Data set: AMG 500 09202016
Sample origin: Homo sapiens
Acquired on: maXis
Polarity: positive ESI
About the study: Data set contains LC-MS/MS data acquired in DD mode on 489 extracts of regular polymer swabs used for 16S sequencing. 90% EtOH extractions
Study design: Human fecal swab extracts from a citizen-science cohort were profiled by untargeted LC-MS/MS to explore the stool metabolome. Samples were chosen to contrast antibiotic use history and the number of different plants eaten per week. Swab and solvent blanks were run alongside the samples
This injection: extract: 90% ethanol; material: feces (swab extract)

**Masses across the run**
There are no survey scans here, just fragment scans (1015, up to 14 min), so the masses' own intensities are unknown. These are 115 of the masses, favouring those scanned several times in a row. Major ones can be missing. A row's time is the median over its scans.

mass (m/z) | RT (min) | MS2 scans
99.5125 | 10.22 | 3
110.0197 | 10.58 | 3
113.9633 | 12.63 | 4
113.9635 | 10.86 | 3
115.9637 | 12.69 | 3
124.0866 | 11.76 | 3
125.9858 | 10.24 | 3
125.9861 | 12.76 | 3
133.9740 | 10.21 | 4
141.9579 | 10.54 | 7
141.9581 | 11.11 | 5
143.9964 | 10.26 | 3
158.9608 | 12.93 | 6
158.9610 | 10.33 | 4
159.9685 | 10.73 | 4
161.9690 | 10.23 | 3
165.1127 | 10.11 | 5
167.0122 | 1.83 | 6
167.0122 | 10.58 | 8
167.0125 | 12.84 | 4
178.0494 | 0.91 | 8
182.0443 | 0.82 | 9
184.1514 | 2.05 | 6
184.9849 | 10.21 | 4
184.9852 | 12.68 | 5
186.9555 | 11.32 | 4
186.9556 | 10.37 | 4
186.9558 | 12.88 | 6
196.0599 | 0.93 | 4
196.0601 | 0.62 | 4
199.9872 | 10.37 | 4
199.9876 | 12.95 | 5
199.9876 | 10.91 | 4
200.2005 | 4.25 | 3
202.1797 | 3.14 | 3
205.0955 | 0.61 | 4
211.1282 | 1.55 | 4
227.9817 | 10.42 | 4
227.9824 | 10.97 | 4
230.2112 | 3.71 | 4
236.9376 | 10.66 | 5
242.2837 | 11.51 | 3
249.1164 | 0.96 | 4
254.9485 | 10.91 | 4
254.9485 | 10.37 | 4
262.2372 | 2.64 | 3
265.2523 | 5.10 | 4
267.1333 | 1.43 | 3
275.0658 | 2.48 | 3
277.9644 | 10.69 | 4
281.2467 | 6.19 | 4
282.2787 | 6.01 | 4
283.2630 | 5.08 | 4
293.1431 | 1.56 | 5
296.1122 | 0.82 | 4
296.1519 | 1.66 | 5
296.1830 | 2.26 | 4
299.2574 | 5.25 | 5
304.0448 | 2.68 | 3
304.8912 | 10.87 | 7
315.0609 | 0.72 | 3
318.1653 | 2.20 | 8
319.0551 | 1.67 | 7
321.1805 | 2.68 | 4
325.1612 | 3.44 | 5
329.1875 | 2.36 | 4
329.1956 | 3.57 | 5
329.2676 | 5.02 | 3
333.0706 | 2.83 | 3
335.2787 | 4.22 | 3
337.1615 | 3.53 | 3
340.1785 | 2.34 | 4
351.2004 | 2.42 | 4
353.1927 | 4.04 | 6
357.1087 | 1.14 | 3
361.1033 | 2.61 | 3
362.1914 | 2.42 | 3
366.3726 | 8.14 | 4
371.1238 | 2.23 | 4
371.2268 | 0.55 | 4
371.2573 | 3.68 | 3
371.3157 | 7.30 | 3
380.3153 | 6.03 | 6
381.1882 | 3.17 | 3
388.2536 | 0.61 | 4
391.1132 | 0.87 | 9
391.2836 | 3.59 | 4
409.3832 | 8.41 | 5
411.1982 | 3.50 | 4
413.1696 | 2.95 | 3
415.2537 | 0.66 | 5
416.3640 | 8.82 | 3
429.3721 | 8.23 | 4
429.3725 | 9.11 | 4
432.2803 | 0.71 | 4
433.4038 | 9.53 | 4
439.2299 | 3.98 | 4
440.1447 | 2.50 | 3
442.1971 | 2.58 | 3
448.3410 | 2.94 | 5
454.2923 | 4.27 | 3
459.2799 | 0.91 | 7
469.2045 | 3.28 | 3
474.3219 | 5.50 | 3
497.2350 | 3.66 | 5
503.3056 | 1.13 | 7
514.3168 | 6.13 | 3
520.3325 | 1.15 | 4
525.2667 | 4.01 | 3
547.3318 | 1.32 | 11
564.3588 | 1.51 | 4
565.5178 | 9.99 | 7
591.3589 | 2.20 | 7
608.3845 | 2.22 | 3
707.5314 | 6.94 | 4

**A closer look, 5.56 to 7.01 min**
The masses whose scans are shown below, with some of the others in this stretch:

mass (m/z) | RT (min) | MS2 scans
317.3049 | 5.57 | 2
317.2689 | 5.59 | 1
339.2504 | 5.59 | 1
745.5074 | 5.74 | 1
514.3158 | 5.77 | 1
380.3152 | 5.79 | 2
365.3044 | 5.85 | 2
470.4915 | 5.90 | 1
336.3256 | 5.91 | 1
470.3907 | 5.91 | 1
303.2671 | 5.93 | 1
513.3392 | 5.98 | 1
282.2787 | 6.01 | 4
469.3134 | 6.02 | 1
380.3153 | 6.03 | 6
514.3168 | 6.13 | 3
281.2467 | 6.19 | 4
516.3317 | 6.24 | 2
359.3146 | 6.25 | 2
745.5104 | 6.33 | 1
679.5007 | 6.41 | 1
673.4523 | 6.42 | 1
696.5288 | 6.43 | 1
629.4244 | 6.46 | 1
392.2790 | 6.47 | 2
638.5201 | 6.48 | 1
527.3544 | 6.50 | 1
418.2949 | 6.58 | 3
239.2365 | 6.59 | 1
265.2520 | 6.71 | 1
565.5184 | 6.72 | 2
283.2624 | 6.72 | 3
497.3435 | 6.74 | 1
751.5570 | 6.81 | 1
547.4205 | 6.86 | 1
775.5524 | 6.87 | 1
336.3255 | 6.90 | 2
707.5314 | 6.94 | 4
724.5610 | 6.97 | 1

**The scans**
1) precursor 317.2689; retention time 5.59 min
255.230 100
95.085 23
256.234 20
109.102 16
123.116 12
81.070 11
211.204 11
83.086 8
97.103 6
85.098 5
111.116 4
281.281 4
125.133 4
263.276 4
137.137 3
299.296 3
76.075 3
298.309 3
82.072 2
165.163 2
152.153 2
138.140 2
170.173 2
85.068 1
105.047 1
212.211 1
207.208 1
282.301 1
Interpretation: [M+H]+ of C18H36O4; probably 2-(2-hydroxyethoxy)ethyl tetradecanoate, CCCCCCCCCCCCCC(=O)OCCOCCO or a near isomer. Confidence 0.72. Class: Fatty Acyls.

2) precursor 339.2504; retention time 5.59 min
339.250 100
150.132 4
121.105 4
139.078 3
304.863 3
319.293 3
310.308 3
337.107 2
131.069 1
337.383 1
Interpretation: Comes out with scan 1, and together they fit one molecule, C18H36O4, as [M+H]+ there and [M+Na]+ here. That would make the ion C18H36NaO4+.

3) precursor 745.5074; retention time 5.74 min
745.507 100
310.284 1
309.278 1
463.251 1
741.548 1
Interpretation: C38H74NaO12+; most likely C38H74O12 as [M+Na]+. No structure assigned. A better scan would help confirm this. Confidence 0.80.
Possible structures for C38H74O12 [M+Na]+ (probability):
CCCCCCCCC=CCCCCCCCC(=O)OCCOCCOCCOCCOCCOCCOCCOCCOCCOCCO (in silico): 16%
not listed: 84%

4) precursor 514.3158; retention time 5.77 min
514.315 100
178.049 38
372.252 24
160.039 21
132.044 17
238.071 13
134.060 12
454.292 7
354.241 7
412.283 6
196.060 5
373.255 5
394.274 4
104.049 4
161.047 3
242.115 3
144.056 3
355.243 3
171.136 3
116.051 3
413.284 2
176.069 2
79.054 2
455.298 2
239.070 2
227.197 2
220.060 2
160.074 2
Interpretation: Ion formula C30H44NO6+; adduct and structure open. Confidence 0.98.

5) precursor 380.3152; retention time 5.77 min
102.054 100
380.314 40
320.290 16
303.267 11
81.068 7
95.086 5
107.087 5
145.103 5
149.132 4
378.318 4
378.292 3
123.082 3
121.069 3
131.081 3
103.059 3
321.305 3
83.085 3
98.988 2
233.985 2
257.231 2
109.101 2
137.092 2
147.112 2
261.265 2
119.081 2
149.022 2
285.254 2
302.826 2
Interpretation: C23H42NO3+; most likely C23H41NO3 as [M+H]+. No structure assigned. Confidence 0.75.

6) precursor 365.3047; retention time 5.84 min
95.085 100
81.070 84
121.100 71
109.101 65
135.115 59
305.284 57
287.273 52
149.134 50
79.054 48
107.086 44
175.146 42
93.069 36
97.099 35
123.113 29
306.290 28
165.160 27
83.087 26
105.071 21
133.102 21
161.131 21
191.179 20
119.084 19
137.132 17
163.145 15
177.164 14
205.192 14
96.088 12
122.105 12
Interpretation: Ion formula C23H41O3+; adduct and structure open. Confidence 1.00.

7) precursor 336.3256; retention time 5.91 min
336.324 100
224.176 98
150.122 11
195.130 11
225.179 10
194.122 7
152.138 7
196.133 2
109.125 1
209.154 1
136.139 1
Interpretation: Tentative composition C22H42NO+. Another ion of the same compound would help confirm this. Some main peaks are unassigned, so the spectrum may be mixed.

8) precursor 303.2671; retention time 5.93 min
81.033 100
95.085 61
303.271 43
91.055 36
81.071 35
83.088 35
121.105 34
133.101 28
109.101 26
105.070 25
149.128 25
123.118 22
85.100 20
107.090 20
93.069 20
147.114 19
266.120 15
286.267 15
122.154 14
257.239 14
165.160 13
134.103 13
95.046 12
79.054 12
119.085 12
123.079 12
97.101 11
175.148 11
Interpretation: Ion formula C21H35O+; adduct and structure open.

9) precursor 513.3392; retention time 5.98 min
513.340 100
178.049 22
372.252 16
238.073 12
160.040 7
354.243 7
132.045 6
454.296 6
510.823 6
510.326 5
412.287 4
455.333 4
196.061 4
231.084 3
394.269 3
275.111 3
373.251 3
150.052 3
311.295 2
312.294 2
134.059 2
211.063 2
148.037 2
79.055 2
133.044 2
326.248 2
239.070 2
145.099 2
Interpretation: Tentative composition C26H50NaO8+. A better scan would help confirm this.

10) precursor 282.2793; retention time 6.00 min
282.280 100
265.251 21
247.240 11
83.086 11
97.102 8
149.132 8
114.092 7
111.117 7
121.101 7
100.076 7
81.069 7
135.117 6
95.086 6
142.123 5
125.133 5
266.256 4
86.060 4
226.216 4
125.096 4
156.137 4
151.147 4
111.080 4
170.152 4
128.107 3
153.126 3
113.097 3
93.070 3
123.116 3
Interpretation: C18H36NO+; most likely C18H35NO as [M+H]+. No structure assigned. Confidence 0.87. Class: Fatty Acyls.

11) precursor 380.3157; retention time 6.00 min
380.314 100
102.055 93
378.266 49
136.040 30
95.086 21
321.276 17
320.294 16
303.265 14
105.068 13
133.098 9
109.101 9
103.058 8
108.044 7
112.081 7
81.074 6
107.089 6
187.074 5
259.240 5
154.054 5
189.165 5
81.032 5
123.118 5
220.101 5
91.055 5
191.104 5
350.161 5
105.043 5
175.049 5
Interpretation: Ion formula C23H42NO3+; adduct and structure open. Confidence 0.97.

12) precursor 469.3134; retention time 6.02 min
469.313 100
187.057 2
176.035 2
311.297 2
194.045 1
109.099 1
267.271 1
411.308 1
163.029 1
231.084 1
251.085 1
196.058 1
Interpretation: Tentative composition C24H46NaO7+. Another ion of the same compound would help confirm this.

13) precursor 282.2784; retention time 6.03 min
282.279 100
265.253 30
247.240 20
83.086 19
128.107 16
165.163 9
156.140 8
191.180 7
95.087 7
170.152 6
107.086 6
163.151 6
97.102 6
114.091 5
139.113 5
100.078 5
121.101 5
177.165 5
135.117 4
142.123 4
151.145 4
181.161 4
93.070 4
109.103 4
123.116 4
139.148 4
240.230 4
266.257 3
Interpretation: Lipid FA 18:1 amide (C18H35NO, [M+H]+); chains and positions are not fixed. Confidence 0.95.

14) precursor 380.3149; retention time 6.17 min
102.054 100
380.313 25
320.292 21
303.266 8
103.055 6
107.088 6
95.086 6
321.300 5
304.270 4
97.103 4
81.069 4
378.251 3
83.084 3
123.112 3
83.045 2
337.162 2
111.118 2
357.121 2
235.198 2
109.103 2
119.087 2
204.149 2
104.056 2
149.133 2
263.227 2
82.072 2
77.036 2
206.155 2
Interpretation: C23H42NO3+; most likely C23H41NO3 as [M+H]+. No structure assigned. Confidence 0.76. Class: Carboxylic acids and derivatives.

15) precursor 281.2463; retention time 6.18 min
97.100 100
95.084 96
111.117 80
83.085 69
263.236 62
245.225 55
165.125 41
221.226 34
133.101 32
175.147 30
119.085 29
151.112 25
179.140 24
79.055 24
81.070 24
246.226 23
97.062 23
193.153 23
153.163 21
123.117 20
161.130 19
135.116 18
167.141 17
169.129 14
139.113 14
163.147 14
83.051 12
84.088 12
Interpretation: Mass differences fit H2O to 263.236, 2 H2O to 245.225, C2H4O2 to 221.226. Ion formula C18H33O2+; adduct and structure open. Confidence 1.00. Class: Fatty Acyls.

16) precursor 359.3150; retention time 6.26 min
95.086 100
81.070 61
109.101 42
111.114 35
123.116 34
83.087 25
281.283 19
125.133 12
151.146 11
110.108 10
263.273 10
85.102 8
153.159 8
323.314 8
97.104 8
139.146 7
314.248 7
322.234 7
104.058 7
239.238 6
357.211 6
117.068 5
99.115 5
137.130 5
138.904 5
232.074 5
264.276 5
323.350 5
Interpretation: C21H43O4+; most likely C21H42O4 as [M+H]+. No structure assigned. Confidence 0.94.
Possible structures for C21H42O4 [M+H]+ (probability):
CCCCCCCCCCCCCCCC(O)CC(O)COC(C)=O (in silico): 19%
methyl 3,8-dihydroxyicosanoate, CCCCCCCCCCCCC(O)CCCCC(O)CC(=O)OC: 3%
not listed: 78%

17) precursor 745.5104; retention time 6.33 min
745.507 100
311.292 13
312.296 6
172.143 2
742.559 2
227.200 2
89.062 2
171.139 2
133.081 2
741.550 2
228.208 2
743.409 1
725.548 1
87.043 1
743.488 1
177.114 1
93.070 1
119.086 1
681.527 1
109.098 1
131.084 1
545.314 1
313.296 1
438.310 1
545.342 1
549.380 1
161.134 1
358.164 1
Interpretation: Small ions: 119.086 C9H11+, 93.070 C7H9+, 87.043 C4H7O2+. Formula: undetermined. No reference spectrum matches.

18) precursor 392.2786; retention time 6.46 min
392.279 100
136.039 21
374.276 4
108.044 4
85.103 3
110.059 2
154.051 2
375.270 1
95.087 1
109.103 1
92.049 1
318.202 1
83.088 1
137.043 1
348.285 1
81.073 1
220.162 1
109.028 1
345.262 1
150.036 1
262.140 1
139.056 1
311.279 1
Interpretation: Candidate ion formulas, none certain: C23H38NO4+ 0.33. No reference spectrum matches.

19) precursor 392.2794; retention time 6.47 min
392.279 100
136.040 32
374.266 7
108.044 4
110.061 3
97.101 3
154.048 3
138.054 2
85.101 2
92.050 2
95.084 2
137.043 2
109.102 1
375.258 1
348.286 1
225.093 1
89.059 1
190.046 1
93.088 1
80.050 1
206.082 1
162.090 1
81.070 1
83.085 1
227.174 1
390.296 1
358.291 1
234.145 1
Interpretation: Ion formula C23H38NO4+; adduct and structure open. Confidence 1.00.

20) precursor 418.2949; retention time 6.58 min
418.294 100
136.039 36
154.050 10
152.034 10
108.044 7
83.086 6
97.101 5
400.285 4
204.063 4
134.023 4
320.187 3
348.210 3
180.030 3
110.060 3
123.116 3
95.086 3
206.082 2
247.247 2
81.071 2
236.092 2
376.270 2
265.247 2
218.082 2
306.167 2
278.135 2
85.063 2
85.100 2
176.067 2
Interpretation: Ion formula C25H40NO4+; adduct and structure open. Confidence 1.00. Class: Benzene and substituted derivatives.

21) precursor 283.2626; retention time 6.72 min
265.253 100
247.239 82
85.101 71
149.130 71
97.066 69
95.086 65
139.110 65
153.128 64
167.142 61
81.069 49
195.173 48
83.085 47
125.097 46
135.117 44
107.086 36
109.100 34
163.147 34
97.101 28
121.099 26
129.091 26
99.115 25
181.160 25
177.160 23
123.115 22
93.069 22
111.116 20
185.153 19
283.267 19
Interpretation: Ion formula C18H35O2+; adduct and structure open. Confidence 1.00.

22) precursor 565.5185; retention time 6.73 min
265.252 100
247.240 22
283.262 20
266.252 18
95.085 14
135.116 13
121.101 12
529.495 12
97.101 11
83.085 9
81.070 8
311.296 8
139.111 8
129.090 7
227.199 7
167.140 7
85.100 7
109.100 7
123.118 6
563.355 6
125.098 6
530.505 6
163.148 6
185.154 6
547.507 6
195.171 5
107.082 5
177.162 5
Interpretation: Ion formula C36H69O4+; adduct and structure open. Confidence 1.00. Class: Fatty Acyls.

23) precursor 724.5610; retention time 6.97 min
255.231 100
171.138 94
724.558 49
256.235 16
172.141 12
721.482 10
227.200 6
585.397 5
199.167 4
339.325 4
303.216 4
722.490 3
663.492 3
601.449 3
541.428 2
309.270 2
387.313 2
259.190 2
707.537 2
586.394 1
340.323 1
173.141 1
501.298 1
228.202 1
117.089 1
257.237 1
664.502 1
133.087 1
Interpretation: C38H78NO11+; most likely C38H74O11 as [M+NH4]+. No structure assigned. Confidence 0.94. Class: Glycerolipids.
Possible structures for C38H74O11 [M+NH4]+ (probability):
CCCCCCCCCCCCCC(=O)OCCOCCOCCOCCOCCOCCOCCOCCOC(=O)CCCCCCC (in silico): 18%
CCCCCCCCCCCC(=O)OCCOCCOCCOCCOCCOCCOCCOCCOC(=O)CCCCCCCCC: 4%
not listed: 78%

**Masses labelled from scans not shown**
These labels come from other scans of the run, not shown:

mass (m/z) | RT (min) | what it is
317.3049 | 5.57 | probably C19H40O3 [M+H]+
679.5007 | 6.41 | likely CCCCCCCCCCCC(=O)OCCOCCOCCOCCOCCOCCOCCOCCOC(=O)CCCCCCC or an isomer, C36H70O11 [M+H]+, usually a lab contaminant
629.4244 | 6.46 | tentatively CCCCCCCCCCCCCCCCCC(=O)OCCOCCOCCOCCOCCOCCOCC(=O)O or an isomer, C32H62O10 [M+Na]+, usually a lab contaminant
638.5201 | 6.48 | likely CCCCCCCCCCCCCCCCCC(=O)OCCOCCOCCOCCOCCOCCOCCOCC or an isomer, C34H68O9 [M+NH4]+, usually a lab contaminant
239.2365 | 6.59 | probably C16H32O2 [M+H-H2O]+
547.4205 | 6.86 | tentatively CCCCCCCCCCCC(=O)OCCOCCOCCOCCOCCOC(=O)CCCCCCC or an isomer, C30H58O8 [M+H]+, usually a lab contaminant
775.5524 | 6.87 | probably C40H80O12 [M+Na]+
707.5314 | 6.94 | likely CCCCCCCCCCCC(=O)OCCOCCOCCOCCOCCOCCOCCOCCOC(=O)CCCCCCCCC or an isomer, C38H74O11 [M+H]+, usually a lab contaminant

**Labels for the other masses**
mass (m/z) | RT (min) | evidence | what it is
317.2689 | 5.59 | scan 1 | likely 2-(2-hydroxyethoxy)ethyl tetradecanoate or an isomer, C18H36O4 [M+H]+, usually a lab contaminant
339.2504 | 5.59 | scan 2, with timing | probably [M+Na]+ of the molecule that gives 317.2689 (likely 2-(2-hydroxyethoxy)ethyl tetradecanoate or an isomer), usually a lab contaminant
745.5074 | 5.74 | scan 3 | probably C38H74O12 [M+Na]+
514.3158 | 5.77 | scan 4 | C30H44NO6+
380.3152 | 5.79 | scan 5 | probably C23H41NO3 [M+H]+
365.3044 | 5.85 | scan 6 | C23H41O3+
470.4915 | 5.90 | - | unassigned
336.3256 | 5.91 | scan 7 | tentatively C22H42NO+ (the spectrum may be mixed)
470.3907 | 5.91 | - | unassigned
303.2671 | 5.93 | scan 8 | probably C21H35O+
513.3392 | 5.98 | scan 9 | tentatively C26H50NaO8+
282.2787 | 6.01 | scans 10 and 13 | FA 18:1 amide, C18H35NO [M+H]+, usually a lab contaminant
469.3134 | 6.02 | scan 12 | tentatively C24H46NaO7+
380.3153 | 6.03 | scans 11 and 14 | probably C23H41NO3 [M+H]+
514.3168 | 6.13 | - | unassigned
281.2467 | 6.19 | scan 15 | C18H33O2+
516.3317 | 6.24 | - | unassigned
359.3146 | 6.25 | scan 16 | probably C21H42O4 [M+H]+
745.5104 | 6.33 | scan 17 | unassigned
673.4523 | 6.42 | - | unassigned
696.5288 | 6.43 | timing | probably [M+NH4]+ of the molecule that gives 679.5007 (C36H70O11), usually a lab contaminant
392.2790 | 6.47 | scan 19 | C23H38NO4+
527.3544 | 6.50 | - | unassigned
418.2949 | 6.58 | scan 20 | C25H40NO4+
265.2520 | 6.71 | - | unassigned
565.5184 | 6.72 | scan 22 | C36H69O4+
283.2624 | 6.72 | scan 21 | C18H35O2+
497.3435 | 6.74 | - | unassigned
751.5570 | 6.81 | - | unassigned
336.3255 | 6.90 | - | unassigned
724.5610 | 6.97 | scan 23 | probably C38H74O11 [M+NH4]+

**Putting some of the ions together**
- At 5.59 min, 2 masses probably come from one molecule, likely 2-(2-hydroxyethoxy)ethyl tetradecanoate or an isomer (C18H36O4), usually a lab contaminant: 317.2689 [M+H]+ and 339.2504 [M+Na]+.
- At 6.41 min, 2 masses probably come from one molecule, likely CCCCCCCCCCCC(=O)OCCOCCOCCOCCOCCOCCOCCOCCOC(=O)CCCCCCC or an isomer (C36H70O11), usually a lab contaminant: 679.5007 [M+H]+ and 696.5288 [M+NH4]+.